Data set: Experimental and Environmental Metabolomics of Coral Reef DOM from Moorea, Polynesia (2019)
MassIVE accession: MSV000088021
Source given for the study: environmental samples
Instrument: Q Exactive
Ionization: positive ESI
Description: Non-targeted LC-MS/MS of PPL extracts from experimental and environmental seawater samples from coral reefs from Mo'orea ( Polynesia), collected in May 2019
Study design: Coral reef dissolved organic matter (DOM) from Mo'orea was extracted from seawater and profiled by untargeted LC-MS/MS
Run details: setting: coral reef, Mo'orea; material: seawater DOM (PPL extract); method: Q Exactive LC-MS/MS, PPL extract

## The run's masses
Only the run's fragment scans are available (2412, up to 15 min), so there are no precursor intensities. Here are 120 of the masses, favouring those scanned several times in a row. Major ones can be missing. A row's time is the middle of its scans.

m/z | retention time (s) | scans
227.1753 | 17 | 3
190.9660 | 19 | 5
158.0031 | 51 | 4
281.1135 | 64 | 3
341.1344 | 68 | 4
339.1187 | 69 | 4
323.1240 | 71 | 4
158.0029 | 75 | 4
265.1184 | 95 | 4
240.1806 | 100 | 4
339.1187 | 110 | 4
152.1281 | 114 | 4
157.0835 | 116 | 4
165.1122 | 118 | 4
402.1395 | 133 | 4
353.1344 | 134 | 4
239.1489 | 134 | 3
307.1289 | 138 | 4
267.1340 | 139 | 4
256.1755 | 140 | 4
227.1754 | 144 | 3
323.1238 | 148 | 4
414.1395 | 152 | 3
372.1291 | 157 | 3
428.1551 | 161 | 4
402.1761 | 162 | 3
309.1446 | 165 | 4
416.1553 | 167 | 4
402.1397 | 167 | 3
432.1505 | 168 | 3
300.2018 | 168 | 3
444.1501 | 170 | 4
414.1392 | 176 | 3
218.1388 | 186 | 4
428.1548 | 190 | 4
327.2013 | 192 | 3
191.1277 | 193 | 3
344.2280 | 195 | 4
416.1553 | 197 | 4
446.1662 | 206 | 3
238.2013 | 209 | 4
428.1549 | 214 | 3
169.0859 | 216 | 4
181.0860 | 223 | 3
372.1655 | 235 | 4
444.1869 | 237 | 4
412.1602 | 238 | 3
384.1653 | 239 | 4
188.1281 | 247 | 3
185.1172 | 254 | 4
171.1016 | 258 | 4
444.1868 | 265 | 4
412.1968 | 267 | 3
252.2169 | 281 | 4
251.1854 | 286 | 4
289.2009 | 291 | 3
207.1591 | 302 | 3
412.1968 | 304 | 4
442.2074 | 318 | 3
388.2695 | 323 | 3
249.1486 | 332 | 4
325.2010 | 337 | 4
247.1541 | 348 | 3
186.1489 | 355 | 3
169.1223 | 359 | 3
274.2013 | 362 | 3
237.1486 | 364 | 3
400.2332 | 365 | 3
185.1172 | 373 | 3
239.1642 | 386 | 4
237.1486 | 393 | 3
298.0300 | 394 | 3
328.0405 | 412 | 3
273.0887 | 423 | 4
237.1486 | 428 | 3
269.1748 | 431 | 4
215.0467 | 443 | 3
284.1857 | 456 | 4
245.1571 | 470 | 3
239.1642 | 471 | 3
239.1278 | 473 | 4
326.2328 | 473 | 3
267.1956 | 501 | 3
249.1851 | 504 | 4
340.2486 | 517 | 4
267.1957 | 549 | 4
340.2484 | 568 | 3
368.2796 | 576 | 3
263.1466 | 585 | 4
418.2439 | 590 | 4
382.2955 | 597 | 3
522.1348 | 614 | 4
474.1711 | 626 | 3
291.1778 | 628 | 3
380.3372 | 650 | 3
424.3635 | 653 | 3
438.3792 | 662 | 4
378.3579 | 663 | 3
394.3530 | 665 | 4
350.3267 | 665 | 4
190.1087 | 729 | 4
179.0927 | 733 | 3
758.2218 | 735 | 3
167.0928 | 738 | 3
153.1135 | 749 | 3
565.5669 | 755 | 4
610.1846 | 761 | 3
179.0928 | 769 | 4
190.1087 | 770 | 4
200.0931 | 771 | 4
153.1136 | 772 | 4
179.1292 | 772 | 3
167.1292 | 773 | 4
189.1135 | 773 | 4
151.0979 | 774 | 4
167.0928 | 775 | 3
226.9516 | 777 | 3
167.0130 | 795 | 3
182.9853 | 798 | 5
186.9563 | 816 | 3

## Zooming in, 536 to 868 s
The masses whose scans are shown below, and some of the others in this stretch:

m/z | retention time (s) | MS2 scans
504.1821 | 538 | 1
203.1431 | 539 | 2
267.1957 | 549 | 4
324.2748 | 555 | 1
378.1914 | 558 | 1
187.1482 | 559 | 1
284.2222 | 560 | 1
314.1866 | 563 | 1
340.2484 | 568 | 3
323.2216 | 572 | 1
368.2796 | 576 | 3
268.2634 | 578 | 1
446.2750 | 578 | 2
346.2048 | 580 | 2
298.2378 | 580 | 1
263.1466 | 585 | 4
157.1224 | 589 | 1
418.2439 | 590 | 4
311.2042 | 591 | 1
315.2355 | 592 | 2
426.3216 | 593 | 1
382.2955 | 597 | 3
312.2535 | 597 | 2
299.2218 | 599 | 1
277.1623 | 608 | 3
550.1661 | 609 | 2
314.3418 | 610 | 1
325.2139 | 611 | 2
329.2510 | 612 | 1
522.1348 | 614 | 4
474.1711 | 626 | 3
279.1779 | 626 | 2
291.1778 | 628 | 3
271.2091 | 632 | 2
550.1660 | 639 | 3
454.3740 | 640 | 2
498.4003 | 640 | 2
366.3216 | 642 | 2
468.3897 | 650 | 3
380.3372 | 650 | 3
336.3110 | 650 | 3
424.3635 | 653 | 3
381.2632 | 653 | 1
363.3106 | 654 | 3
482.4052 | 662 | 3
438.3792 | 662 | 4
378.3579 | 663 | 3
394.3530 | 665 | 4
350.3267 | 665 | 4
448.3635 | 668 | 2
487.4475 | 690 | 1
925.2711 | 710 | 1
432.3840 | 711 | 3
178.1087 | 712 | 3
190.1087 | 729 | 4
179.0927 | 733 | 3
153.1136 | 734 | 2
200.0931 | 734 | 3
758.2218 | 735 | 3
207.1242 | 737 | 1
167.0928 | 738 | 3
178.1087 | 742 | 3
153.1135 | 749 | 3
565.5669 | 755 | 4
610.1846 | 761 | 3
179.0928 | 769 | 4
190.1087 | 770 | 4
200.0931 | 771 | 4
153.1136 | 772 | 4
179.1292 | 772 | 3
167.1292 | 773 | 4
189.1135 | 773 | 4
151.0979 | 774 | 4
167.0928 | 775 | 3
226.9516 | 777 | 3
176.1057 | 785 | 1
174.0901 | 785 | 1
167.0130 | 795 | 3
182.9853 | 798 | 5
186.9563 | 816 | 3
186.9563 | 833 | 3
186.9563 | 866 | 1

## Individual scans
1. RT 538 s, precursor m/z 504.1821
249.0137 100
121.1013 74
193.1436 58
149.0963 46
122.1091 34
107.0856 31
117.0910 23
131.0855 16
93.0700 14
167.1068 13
Fragments with one fitting formula: 167.1068 C10H15O2+, 149.0963 C10H13O+, 131.0855 C10H11+, 121.1013 C9H13+, 117.0910 C6H13O2+, 107.0856 C8H11+, 93.0700 C7H9+. Ranked ion formulas (unconfirmed): C20H30N3O12+ 0.20. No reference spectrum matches.

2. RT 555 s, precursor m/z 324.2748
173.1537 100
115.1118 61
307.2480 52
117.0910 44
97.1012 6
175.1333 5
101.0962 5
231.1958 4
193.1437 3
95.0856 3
Likely formula C16H34O5 ([M+NH4]+, ion C16H38NO5+). (p = 0.99). Likely class: Organooxygen compounds.
Candidates for C16H34O5 [M+NH4]+, with the chance of each: 45% CCCCOCC(C)OCC(C)OCC(C)OCC(C)O | 16% 3-[3-[3-(3-butoxypropoxy)propoxy]propoxy]propan-1-ol, CCCCOCCCOCCCOCCCOCCCO | 4% 2-[2-[2-(2-butoxypropoxy)propoxy]propoxy]propan-1-ol, CCCCOC(C)COC(C)COC(C)COC(C)CO | 35% something else
Peaks: 307.2480 C16H35O5+ loss of NH3 | 175.1333 C9H19O3+ | 173.1537 C10H21O2+ | 117.0910 C6H13O2+ | 115.1118 C7H15O+ | 101.0962 C6H13O+ | 97.1012 C7H13+

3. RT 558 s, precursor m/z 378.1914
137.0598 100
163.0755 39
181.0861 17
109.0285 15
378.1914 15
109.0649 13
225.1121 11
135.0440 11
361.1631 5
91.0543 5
The ion is C20H28NO6+. (p = 1.00). Likely class: Organooxygen compounds.
Peaks: 378.1914 precursor | 225.1121 C12H17O4+ | 181.0861 C10H13O3+ | 163.0755 C10H11O2+ | 137.0598 C8H9O2+ | 135.0440 C8H7O2+ | 109.0649 C7H9O+ | 109.0285 C6H5O2+ | 91.0543 C7H7+

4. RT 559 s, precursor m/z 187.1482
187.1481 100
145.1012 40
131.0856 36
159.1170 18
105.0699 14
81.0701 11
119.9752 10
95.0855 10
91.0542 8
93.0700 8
The ion is C14H19+. (p = 1.00).
Peaks: 187.1481 precursor | 159.1170 C12H15+ loss of C2H4 | 145.1012 C11H13+ loss of C3H6 | 131.0856 C10H11+ loss of C4H8 | 105.0699 C8H9+ loss of C6H10 | 95.0855 C7H11+ loss of C7H8 | 93.0700 C7H9+ loss of C7H10 | 91.0542 C7H7+ loss of C7H12 | 81.0701 C6H9+

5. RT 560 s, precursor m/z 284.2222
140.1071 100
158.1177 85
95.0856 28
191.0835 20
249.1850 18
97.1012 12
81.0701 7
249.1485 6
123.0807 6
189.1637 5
The ion is C16H30NO3+. (p = 1.00).
Peaks: 249.1850 C16H25O2+ loss of H2O + NH3 | 189.1637 C14H21+ | 158.1177 C8H16NO2+ | 140.1071 C8H14NO+ | 123.0807 C8H11O+ | 97.1012 C7H13+ | 95.0856 C7H11+ | 81.0701 C6H9+

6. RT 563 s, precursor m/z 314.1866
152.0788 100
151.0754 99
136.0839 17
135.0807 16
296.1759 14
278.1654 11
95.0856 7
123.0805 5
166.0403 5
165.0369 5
Precursor loses H2O to 296.1759, 2 H2O to 278.1654. Fragments with one fitting formula: 151.0754 C9H11O2+, 135.0807 C9H11O+, 123.0805 C8H11O+, 95.0856 C7H11+. Formula: undetermined. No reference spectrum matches.

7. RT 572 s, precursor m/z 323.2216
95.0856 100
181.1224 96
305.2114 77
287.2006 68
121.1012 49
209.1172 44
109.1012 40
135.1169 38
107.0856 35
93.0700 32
The ion is C19H31O4+. (p = 1.00).
Peaks: 305.2114 C19H29O3+ loss of H2O | 287.2006 C19H27O2+ loss of 2 H2O | 209.1172 C12H17O3+ | 181.1224 C11H17O2+ | 135.1169 C10H15+ | 121.1012 C9H13+ | 109.1012 C8H13+ | 107.0856 C8H11+ | 95.0856 C7H11+ | 93.0700 C7H9+

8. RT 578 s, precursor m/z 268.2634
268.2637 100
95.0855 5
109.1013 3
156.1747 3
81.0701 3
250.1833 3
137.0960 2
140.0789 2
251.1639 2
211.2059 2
The ion is C17H34NO+. (p = 0.91).
Peaks: 268.2637 precursor | 211.2059 C14H27O+ loss of C3H7N | 156.1747 C10H22N+ | 137.0960 C9H13O+ | 109.1013 C8H13+ | 95.0855 C7H11+ | 81.0701 C6H9+

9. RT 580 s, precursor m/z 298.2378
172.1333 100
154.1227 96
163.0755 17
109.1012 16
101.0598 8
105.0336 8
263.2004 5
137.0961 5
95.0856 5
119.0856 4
The ion is C17H32NO3+. (p = 1.00).
Peaks: 263.2004 C17H27O2+ loss of H2O + NH3 | 172.1333 C9H18NO2+ | 163.0755 C10H11O2+ | 154.1227 C9H16NO+ | 137.0961 C9H13O+ | 109.1012 C8H13+ | 105.0336 C7H5O+ | 101.0598 C5H9O2+ | 95.0856 C7H11+

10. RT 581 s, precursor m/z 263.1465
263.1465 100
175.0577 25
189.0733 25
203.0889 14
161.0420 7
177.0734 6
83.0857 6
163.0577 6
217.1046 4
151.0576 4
The ion is C16H23OS+. (p = 0.91).
Peaks: 263.1465 precursor | 217.1046 C14H17S+ loss of C2H6O | 203.0889 C13H15S+ loss of C3H8O | 189.0733 C12H13S+ loss of C4H10O | 177.0734 C11H13S+ loss of C5H10O | 175.0577 C11H11S+ loss of C5H12O | 163.0577 C10H11S+ | 161.0420 C10H9S+ | 151.0576 C9H11S+ | 83.0857 C6H11+

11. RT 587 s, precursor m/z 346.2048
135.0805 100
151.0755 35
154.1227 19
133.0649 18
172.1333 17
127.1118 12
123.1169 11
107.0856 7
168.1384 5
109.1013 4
Likely formula C17H28O4S ([M+NH4]+, ion C17H32NO4S+). This scan alone may not settle the call. (p = 0.79).
Peaks: 172.1333 C9H18NO2+ | 168.1384 C10H18NO+ | 154.1227 C9H16NO+ | 151.0755 C9H11O2+ | 135.0805 C9H11O+ | 133.0649 C9H9O+ | 127.1118 C8H15O+ | 123.1169 C9H15+ | 109.1013 C8H13+ | 107.0856 C8H11+

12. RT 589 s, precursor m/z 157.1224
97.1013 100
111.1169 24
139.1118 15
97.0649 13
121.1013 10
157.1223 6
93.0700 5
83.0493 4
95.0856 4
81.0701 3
Likely formula C9H16O2 ([M+H]+, ion C9H17O2+). (p = 0.98). Likely class: Lactones.
Candidates for C9H16O2 [M+H]+, with the chance of each: 15% 3-Methyl-4-octanolide, CCCCC1OC(=O)CC1C | 6% 4,4-dimethyl-5-propan-2-yloxolan-2-one, CC(C)C1OC(=O)CC1(C)C | 5% 4-butyl-4-methyloxolan-2-one, CCCCC1(C)COC(=O)C1 | 74% something else
Peaks: 157.1223 precursor | 139.1118 C9H15O+ loss of H2O | 121.1013 C9H13+ loss of 2 H2O | 111.1169 C8H15+ loss of CH2O2 | 97.1013 C7H13+ loss of C2H4O2 | 97.0649 C6H9O+ loss of C3H8O | 95.0856 C7H11+ loss of C2H6O2 | 93.0700 C7H9+ | 83.0493 C5H7O+ loss of C4H10O

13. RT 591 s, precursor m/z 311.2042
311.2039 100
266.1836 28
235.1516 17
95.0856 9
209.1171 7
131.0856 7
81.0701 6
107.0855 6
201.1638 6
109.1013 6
Ion formula probably C17H28NO4+. The selected precursor is its M+1 isotope peak. (p = 0.70)

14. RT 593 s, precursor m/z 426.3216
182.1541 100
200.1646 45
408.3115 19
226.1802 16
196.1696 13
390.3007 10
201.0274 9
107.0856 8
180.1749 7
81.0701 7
The ion is C24H44NO5+. (p = 0.99).
Peaks: 408.3115 C24H42NO4+ loss of H2O | 390.3007 C24H40NO3+ loss of 2 H2O | 226.1802 C13H24NO2+ | 200.1646 C11H22NO2+ | 196.1696 C12H22NO+ | 182.1541 C11H20NO+ | 180.1749 C12H22N+ | 107.0856 C8H11+ | 81.0701 C6H9+

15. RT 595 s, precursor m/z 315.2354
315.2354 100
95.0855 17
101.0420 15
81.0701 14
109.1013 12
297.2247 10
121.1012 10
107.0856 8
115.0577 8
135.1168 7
Level 4: C18H35O2S+.
Peaks: 315.2354 precursor | 297.2247 C18H33OS+ loss of H2O | 135.1168 C10H15+ | 121.1012 C9H13+ | 115.0577 C6H11S+ | 109.1013 C8H13+ | 107.0856 C8H11+ | 101.0420 C5H9S+ | 95.0855 C7H11+ | 81.0701 C6H9+

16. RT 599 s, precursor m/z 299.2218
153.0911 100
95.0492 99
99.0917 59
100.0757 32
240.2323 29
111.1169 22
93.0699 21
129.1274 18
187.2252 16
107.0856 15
The ion is C17H31O4+. (p = 0.94).
Peaks: 153.0911 C9H13O2+ | 129.1274 C8H17O+ | 111.1169 C8H15+ | 107.0856 C8H11+ | 95.0492 C6H7O+ | 93.0699 C7H9+

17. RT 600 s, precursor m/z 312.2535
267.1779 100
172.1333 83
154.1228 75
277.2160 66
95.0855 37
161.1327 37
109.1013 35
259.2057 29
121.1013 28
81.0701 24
The ion is C18H34NO3+. (p = 1.00).
Peaks: 277.2160 C18H29O2+ loss of H2O + NH3 | 259.2057 C18H27O+ loss of 2 H2O + NH3 | 172.1333 C9H18NO2+ | 161.1327 C12H17+ | 154.1228 C9H16NO+ | 121.1013 C9H13+ | 109.1013 C8H13+ | 95.0855 C7H11+ | 81.0701 C6H9+

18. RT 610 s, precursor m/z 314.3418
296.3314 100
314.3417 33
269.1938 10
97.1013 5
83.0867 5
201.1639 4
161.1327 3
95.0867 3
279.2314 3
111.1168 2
Tentatively the lipid SPB 20:0;O (C20H43NO, [M+H]+). (p = 0.70).
Peaks: 314.3417 precursor | 296.3314 C20H42N+ loss of H2O | 97.1013 C7H13+

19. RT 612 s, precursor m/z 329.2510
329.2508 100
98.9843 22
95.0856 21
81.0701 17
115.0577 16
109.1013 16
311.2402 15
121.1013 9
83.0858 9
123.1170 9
Precursor loses H2O to 311.2402. Fragments with one fitting formula: 123.1170 C9H15+, 121.1013 C9H13+, 109.1013 C8H13+, 95.0856 C7H11+, 83.0858 C6H11+, 81.0701 C6H9+. Formula: undetermined. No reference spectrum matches.

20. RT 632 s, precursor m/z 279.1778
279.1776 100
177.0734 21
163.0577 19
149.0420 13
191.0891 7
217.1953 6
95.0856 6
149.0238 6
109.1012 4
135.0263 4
Ion formula probably C17H27OS+. (p = 0.81).
Peaks: 279.1776 precursor | 217.1953 C16H25+ loss of CH2OS | 191.0891 C12H15S+ loss of C5H12O | 177.0734 C11H13S+ | 163.0577 C10H11S+ | 149.0420 C9H9S+ | 135.0263 C8H7S+ | 109.1012 C8H13+ | 95.0856 C7H11+

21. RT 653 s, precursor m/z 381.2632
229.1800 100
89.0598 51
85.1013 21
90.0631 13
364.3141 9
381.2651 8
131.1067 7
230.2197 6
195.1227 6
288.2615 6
Likely formula C22H36O5 ([M+H]+, ion C22H37O5+). This scan alone may not settle the call. (p = 0.75).
Peaks: 381.2651 precursor | 229.1800 C13H25O3+ | 195.1227 C8H19O5+ | 131.1067 C7H15O2+ | 85.1013 C6H13+

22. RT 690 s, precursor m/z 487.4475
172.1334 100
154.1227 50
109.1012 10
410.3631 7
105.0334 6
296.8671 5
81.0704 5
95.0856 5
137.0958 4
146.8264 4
Ranked ion formulas (unconfirmed): C28H59N2O4+ 0.74. Assuming C28H59N2O4+: fragments: 410.3631 C25H48NO3+, 172.1334 C9H18NO2+, 154.1227 C9H16NO+, 137.0958 C9H13O+, 109.1012 C8H13+, 105.0334 C7H5O+, 95.0856 C7H11+, 81.0704 C6H9+. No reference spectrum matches.

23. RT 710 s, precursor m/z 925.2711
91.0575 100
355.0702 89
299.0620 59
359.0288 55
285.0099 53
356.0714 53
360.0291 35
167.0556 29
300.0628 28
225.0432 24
Reads as siloxane background ion. (p = 0.95)

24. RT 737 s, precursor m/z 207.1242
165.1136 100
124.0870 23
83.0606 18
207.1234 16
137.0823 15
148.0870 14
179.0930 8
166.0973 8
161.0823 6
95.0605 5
Likely formula C10H14N4O ([M+H]+, ion C10H15N4O+). (p = 0.77).
Peaks: 207.1234 precursor | 179.0930 C8H11N4O+ loss of C2H4 | 166.0973 C8H12N3O+ loss of C2H3N | 165.1136 C8H13N4+ loss of C2H2O | 161.0823 C8H9N4+ loss of C2H6O | 148.0870 C8H10N3+ loss of C2H5NO | 137.0823 C6H9N4+ loss of C4H6O | 124.0870 C6H10N3+ loss of C4H5NO | 95.0605 C5H7N2+ | 83.0606 C4H7N2+

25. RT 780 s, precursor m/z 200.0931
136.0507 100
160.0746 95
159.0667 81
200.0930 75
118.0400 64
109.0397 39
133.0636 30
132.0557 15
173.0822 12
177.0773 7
The ion is C10H10N5+. (p = 0.93).
Peaks: 200.0930 precursor | 173.0822 C9H9N4+ loss of HCN | 160.0746 C8H8N4+• | 159.0667 C8H7N4+ loss of C2H3N | 133.0636 C7H7N3+• | 132.0557 C7H6N3+ loss of C3H4N2 | 118.0400 C6H4N3+ loss of C4H6N2

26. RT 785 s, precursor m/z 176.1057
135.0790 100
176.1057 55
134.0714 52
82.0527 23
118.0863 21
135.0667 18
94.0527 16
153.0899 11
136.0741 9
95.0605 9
Fragments with one fitting formula: 135.0667 C6H7N4+, 134.0714 C7H8N3+. Formula: undetermined. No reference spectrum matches.

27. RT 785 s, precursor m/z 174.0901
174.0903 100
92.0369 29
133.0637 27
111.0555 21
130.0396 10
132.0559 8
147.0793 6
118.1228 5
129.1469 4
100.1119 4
Precursor loses HCN to 147.0793. Fragments with one fitting formula: 132.0559 C7H6N3+, 130.0396 C7H4N3+, 100.1119 C6H14N+. Formula: undetermined. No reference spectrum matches.

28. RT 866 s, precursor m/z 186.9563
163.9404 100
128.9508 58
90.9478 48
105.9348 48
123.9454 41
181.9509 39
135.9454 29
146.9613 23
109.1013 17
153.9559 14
Reads as inorganic or metal-containing ion. (p = 0.80)

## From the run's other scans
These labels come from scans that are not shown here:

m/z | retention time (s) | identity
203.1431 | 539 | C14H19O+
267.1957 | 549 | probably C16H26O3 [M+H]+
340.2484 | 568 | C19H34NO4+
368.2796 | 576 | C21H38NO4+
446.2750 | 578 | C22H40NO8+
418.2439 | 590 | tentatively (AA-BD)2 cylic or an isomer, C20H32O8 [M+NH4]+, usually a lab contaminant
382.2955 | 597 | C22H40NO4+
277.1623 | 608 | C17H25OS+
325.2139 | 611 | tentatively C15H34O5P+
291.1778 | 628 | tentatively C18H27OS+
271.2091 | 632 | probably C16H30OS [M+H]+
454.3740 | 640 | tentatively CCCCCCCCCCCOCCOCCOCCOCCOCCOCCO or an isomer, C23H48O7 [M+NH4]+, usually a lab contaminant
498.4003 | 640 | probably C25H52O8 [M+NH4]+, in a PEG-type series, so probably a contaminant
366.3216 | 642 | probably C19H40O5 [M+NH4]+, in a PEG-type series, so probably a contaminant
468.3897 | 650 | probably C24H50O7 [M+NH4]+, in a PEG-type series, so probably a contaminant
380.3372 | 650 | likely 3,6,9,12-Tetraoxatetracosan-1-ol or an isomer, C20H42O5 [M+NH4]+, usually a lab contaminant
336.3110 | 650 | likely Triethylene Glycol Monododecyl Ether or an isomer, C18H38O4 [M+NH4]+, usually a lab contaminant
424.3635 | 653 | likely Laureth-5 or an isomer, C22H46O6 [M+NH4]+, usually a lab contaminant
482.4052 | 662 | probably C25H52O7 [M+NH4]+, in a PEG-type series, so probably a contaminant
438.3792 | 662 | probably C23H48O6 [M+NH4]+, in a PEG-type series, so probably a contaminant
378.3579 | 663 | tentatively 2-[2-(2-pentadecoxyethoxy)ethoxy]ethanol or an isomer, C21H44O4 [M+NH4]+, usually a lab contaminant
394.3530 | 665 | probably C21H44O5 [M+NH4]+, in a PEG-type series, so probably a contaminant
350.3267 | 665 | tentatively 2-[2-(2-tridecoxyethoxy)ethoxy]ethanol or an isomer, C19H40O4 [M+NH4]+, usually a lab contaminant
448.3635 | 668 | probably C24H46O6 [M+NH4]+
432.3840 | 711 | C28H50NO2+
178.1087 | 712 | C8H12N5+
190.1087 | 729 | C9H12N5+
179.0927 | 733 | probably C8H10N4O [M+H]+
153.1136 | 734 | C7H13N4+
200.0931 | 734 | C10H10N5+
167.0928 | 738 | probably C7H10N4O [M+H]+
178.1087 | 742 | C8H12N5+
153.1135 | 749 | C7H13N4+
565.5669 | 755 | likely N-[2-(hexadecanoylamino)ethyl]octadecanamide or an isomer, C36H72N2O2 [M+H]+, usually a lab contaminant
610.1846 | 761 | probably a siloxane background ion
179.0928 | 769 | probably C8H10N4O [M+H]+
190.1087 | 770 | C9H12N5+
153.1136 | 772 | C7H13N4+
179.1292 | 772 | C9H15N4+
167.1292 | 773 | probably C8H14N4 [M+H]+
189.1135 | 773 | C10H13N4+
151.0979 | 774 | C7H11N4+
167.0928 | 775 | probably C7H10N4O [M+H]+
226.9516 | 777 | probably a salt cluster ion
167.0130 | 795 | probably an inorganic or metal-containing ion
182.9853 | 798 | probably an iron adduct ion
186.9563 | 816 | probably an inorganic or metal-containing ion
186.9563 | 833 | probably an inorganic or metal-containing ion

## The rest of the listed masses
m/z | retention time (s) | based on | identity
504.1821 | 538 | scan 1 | no label
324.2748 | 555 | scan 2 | probably C16H34O5 [M+NH4]+
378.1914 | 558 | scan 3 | C20H28NO6+
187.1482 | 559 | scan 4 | C14H19+
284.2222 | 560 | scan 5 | C16H30NO3+
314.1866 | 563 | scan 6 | no label
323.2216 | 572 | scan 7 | C19H31O4+
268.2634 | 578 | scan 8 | C17H34NO+
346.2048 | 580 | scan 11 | probably C17H28O4S [M+NH4]+
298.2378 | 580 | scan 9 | C17H32NO3+
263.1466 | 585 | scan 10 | C16H23OS+
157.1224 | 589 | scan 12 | probably C9H16O2 [M+H]+
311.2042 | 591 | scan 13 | perhaps an isotope peak of C17H28NO4+
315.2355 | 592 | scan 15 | C18H35O2S+
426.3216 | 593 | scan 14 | C24H44NO5+
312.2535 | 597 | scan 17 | C18H34NO3+
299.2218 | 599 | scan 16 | C17H31O4+
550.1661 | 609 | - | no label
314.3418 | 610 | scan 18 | tentatively SPB 20:0;O, C20H43NO [M+H]+
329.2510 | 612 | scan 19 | no label
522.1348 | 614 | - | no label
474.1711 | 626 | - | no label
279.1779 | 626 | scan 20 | tentatively C17H27OS+
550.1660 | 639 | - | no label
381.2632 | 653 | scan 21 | probably C22H36O5 [M+H]+
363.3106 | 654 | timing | probably [M+H]+ of the molecule that gives 380.3372 (likely 3,6,9,12-Tetraoxatetracosan-1-ol or an isomer), usually a lab contaminant
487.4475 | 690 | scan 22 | no label
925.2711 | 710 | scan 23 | probably a siloxane background ion
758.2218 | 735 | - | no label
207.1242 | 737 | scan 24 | probably C10H14N4O [M+H]+
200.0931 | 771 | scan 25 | C10H10N5+
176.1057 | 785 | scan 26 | no label
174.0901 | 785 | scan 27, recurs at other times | no label (perhaps background, or a peak's tail)
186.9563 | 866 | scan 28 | probably an inorganic or metal-containing ion

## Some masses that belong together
- At 650 s, 2 masses probably come from one molecule, likely 3,6,9,12-Tetraoxatetracosan-1-ol or an isomer (C20H42O5), usually a lab contaminant: 380.3372 [M+NH4]+ and 363.3106 [M+H]+.